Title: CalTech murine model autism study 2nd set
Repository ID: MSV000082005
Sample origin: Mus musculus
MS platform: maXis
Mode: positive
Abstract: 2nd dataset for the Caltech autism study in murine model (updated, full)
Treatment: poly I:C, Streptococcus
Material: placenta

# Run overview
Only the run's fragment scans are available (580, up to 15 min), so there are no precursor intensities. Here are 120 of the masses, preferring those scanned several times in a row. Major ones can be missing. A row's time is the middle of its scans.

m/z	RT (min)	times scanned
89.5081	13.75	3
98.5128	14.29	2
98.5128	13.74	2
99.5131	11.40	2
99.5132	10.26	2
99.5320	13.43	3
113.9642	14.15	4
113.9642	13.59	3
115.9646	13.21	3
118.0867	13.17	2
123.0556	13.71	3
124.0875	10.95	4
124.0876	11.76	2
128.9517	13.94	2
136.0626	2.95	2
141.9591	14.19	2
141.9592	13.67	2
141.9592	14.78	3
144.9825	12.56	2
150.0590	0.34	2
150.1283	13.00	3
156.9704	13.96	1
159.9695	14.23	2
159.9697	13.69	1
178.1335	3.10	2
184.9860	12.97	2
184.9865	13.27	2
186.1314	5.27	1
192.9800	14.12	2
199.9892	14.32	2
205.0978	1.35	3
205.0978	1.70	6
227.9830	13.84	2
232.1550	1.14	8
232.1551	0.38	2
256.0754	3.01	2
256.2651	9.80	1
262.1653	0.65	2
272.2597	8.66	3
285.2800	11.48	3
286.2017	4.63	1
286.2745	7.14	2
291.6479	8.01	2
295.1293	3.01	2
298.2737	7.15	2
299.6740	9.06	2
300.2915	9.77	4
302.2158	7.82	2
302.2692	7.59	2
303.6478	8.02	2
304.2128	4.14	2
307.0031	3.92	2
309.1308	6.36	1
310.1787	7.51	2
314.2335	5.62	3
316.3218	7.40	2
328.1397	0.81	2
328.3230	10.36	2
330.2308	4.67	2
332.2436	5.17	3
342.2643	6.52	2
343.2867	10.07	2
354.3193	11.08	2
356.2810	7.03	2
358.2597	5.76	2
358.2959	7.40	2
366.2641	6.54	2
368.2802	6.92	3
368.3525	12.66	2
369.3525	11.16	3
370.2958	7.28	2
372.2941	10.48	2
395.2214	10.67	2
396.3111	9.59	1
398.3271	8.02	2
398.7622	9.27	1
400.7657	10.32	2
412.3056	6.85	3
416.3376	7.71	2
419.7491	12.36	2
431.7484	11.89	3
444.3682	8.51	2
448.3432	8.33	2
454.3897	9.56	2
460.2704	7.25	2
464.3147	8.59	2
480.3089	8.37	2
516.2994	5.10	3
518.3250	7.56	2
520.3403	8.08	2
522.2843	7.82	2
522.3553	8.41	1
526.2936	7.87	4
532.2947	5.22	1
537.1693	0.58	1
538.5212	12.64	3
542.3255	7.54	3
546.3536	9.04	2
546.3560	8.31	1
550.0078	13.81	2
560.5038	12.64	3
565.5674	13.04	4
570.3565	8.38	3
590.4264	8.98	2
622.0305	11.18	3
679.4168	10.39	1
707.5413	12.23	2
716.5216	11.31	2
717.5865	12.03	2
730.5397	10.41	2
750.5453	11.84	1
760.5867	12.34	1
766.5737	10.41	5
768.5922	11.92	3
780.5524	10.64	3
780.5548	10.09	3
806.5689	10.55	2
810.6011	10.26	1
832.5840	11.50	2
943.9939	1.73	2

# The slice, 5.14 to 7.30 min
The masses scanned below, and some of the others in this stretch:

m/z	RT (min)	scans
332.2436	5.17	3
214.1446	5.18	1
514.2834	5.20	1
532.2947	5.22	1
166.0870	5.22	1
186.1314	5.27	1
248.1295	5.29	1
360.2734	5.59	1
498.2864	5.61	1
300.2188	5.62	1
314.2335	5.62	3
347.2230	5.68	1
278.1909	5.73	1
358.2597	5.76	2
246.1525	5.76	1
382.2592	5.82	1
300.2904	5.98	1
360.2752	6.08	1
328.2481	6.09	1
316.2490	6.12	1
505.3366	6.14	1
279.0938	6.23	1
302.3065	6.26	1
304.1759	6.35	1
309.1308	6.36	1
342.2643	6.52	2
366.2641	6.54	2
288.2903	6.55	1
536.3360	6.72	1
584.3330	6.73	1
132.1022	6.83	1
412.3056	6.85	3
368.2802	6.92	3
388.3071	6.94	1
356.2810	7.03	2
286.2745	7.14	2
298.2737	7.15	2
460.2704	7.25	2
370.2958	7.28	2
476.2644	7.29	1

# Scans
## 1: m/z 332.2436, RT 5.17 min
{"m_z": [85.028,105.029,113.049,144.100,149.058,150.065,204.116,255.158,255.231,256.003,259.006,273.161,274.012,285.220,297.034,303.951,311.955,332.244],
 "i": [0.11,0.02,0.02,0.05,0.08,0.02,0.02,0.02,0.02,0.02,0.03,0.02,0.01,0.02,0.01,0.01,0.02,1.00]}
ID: Ion formula probably C17H34NO5+.

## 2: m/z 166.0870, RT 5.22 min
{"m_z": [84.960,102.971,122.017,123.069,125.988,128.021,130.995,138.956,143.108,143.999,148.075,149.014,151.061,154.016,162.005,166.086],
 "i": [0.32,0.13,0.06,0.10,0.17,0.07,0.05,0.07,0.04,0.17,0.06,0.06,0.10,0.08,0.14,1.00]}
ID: Ion formula probably C9H12NO2+.

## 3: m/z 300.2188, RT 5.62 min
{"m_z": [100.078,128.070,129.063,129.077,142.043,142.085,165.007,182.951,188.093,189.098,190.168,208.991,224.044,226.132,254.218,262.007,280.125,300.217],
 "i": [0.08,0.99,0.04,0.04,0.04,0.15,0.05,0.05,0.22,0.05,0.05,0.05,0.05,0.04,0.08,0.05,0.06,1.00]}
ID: Ion formula probably C16H30NO4+. This scan alone may not settle the call.

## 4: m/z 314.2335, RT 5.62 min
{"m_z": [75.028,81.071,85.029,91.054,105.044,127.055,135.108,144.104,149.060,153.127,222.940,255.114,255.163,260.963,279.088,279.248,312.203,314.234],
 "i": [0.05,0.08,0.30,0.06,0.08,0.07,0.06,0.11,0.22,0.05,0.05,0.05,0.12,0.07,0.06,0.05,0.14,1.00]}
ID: Ion formula probably C17H32NO4+.

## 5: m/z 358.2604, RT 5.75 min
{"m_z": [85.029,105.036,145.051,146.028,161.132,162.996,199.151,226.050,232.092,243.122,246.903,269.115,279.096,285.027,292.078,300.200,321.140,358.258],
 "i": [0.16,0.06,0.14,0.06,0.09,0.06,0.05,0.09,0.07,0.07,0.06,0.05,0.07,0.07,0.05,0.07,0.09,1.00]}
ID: Ion formula probably C19H36NO5+. This scan alone may not settle the call.

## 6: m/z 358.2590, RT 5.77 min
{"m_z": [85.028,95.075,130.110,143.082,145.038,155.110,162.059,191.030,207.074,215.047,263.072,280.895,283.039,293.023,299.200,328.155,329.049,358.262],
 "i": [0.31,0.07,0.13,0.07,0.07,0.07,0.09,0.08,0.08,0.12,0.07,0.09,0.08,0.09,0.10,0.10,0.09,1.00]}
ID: Ion formula probably C19H36NO5+. This scan alone may not settle the call.

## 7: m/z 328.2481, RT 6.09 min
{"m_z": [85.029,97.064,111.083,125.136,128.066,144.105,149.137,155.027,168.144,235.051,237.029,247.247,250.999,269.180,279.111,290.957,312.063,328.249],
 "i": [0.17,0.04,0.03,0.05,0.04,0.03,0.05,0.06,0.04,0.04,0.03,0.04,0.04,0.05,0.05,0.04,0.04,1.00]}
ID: Ion formula probably C18H34NO4+.

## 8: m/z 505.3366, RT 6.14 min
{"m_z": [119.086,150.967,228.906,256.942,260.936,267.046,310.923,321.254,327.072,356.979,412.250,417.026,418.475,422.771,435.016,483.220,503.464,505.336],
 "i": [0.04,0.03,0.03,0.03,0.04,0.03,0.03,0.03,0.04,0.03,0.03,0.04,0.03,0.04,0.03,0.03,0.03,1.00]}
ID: Ion formula probably C24H50NaO9+. This ion alone may not settle the call.

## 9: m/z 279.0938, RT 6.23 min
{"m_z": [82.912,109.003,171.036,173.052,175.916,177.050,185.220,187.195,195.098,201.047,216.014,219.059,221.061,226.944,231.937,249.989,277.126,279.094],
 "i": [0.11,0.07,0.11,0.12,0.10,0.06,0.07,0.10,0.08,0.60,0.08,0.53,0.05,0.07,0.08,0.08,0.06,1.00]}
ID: Precursor loses C6H6 to 201.047. Tentatively Triphenylphosphine oxide, O=P(c1ccccc1)(c1ccccc1)c1ccccc1 (C18H15OP, [M+H]+).

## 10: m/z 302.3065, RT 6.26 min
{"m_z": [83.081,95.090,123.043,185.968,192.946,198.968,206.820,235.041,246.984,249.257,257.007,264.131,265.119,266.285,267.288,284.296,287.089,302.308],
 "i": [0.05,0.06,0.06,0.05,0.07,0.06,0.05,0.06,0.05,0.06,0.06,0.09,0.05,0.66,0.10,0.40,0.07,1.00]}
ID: Precursor loses H2O to 284.296, 2 H2O to 266.285. C18H40NO2+; most likely C18H39NO2 as [M+H]+. No structure assigned.

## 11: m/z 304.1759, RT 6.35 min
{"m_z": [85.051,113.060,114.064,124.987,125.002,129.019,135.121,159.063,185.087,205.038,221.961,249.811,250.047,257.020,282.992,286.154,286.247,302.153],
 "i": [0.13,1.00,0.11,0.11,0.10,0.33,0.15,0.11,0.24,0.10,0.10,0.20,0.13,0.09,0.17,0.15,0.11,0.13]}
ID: Ion formula probably C14H26NO6+.

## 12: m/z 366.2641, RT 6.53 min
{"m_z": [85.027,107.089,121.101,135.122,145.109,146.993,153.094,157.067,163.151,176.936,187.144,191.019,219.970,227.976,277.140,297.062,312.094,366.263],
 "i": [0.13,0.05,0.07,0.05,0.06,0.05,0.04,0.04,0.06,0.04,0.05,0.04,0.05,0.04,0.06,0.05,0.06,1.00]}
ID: Ion formula probably C21H36NO4+.

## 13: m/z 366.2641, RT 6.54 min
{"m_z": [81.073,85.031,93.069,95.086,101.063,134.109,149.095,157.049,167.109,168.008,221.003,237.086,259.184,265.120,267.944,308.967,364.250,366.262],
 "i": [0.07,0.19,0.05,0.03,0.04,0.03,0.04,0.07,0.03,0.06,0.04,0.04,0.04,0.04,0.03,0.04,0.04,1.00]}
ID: Low-mass fragments fit 167.109 C10H15O2+, 95.086 C7H11+. Formula: undetermined. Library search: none.

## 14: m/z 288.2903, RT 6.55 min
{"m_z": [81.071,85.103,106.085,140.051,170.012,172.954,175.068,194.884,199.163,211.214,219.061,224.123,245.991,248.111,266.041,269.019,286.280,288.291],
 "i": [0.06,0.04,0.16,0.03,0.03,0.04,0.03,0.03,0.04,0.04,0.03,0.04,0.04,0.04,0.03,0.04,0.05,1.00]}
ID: The ion is C17H38NO2+.

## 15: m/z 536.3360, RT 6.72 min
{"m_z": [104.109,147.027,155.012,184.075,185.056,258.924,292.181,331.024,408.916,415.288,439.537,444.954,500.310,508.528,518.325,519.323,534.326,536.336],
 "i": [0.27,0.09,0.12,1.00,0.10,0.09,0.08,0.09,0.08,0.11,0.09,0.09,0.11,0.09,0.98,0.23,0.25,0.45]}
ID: Precursor loses H2O to 518.325. A weak lead: PC 18:1, C26H50NO8P, [M+H]+.

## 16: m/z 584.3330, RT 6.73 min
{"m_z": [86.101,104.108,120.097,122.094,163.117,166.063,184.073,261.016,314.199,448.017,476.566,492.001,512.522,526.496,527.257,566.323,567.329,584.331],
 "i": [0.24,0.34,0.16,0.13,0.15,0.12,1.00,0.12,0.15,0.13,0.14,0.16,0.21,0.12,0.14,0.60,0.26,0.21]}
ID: Precursor loses H2O to 566.323. C30H51NO8P+; most likely C30H50NO8P as [M+H]+. No structure assigned. Class: Glycerophospholipids. This scan alone may not settle the call.

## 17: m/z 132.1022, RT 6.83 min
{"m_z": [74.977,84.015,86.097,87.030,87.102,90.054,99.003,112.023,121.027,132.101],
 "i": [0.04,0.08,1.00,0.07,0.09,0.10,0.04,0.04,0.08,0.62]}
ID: Precursor loses CH2O2 to 86.097. C6H14NO2+; most likely C6H13NO2 as [M+H]+. No structure assigned. This scan alone may not settle the call.
Possible structures for C6H13NO2 [M+H]+ (probability): Isoleucine, CCC(C)C(N)C(=O)O: 0.24; Leucine, CC(C)CC(N)C(=O)O: 0.04; not listed: 0.72

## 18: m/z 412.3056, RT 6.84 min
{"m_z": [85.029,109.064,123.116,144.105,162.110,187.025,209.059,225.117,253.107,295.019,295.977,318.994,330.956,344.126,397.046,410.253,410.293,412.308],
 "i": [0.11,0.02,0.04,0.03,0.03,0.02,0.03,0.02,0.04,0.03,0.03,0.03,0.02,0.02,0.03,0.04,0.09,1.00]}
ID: Ion formula probably C23H42NO5+.

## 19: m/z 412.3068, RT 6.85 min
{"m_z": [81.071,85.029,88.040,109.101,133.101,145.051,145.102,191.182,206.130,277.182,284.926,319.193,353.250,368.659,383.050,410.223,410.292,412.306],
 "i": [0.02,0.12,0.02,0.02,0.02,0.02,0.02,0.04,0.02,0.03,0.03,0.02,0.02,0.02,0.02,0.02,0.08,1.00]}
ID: Ion formula probably C23H42NO5+.

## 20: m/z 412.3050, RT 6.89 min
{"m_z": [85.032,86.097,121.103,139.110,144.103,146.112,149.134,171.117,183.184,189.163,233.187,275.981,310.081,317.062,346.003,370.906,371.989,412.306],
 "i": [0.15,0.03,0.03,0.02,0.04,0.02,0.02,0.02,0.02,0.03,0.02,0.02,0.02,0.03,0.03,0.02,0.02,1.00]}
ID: Ion formula probably C23H42NO5+. This scan alone may not settle the call.

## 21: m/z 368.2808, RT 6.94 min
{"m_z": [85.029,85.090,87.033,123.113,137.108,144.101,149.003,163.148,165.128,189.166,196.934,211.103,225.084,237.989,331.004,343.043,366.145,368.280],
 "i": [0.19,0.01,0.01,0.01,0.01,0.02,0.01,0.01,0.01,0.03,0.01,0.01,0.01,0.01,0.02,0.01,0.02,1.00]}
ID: Ion formula probably C21H38NO4+. Class: Fatty Acyls.

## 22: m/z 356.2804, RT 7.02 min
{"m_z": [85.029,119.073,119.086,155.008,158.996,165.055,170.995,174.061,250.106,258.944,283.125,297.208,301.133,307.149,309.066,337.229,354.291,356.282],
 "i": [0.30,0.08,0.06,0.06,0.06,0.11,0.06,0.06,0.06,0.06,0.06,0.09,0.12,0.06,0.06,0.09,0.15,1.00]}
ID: Precursor loses C3H9N to 297.208. Ion formula probably C20H38NO4+.

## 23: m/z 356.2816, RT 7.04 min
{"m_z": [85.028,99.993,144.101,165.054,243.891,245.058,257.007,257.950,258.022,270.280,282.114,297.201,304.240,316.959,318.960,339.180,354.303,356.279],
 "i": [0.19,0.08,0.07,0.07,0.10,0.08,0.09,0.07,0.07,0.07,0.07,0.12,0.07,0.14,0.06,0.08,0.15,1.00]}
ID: Ion formula probably C20H38NO4+. This scan alone may not settle the call.

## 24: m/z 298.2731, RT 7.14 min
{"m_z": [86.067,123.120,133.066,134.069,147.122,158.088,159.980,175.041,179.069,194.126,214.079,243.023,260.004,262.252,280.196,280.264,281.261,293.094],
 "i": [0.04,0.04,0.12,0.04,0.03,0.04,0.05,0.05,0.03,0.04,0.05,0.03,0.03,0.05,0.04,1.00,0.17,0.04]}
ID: Precursor loses H2O to 280.264. C18H36NO2+; most likely C18H35NO2 as [M+H]+. No structure assigned.
Possible structures for C18H35NO2 [M+H]+ (probability): Cassine, CC(=O)CCCCCCCCCCC1CCC(O)C(C)N1: 0.39; 3-dehydrosphingosine, CCCCCCCCCCCCCC=CC(=O)C(N)CO: 0.05; not listed: 0.56

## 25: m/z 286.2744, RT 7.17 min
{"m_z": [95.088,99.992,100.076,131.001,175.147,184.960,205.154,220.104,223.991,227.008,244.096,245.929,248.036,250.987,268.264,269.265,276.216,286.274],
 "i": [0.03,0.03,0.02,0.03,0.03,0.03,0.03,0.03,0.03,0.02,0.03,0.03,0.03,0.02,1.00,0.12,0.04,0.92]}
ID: Precursor loses H2O to 268.264. The ion is C17H36NO2+. This scan alone may not settle the call.

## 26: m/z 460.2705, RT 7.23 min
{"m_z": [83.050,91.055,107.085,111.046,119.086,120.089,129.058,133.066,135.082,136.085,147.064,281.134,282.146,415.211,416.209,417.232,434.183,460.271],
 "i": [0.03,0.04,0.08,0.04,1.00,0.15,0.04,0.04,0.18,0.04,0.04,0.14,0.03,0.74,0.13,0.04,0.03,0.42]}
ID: Precursor loses C2H7N to 415.211. Low-mass fragments fit 135.082 C9H11O+, 119.086 C9H11+. Formula: undetermined. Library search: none.

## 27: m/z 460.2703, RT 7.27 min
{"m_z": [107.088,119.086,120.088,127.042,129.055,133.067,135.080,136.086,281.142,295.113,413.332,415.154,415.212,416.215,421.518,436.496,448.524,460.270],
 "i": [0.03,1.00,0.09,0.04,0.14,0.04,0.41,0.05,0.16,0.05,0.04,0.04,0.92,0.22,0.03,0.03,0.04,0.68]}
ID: Precursor loses C2H7N to 415.212. Ion formula probably C26H38NO6+.

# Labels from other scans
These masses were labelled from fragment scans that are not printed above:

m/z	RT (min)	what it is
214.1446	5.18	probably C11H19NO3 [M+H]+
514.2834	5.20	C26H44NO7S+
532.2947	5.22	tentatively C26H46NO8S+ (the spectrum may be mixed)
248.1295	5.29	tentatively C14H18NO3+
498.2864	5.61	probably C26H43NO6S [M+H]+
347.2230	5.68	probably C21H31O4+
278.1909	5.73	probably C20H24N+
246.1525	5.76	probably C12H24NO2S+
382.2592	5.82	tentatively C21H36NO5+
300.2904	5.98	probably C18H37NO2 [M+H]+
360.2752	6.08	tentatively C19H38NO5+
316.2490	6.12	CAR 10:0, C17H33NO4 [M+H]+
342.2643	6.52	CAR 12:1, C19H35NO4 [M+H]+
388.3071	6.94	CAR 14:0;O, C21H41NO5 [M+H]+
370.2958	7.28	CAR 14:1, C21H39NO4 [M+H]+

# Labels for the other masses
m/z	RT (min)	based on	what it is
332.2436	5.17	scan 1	tentatively C17H34NO5+
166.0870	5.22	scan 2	tentatively C9H12NO2+
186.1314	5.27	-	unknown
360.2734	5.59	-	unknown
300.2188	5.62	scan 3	tentatively C16H30NO4+
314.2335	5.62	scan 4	tentatively C17H32NO4+
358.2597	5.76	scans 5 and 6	tentatively C19H36NO5+
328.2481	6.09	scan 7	tentatively C18H34NO4+
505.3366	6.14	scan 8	tentatively C24H50NaO9+
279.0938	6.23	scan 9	tentatively Triphenylphosphine oxide, C18H15OP [M+H]+, usually a lab contaminant
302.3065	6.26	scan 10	probably C18H39NO2 [M+H]+
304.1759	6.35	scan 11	tentatively C14H26NO6+
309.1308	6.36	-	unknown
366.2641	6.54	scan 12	tentatively C21H36NO4+
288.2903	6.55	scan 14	probably C17H38NO2+
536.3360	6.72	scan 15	tentatively PC 18:1, C26H50NO8P [M+H]+
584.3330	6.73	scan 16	probably C30H50NO8P [M+H]+
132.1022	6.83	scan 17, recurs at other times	probably C6H13NO2 [M+H]+ (perhaps background, or a peak's tail)
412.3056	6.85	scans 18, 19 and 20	tentatively C23H42NO5+
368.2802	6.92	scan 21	tentatively C21H38NO4+
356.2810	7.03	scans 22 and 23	tentatively C20H38NO4+
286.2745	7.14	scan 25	probably C17H36NO2+
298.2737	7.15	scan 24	probably C18H35NO2 [M+H]+
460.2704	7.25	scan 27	tentatively C26H38NO6+
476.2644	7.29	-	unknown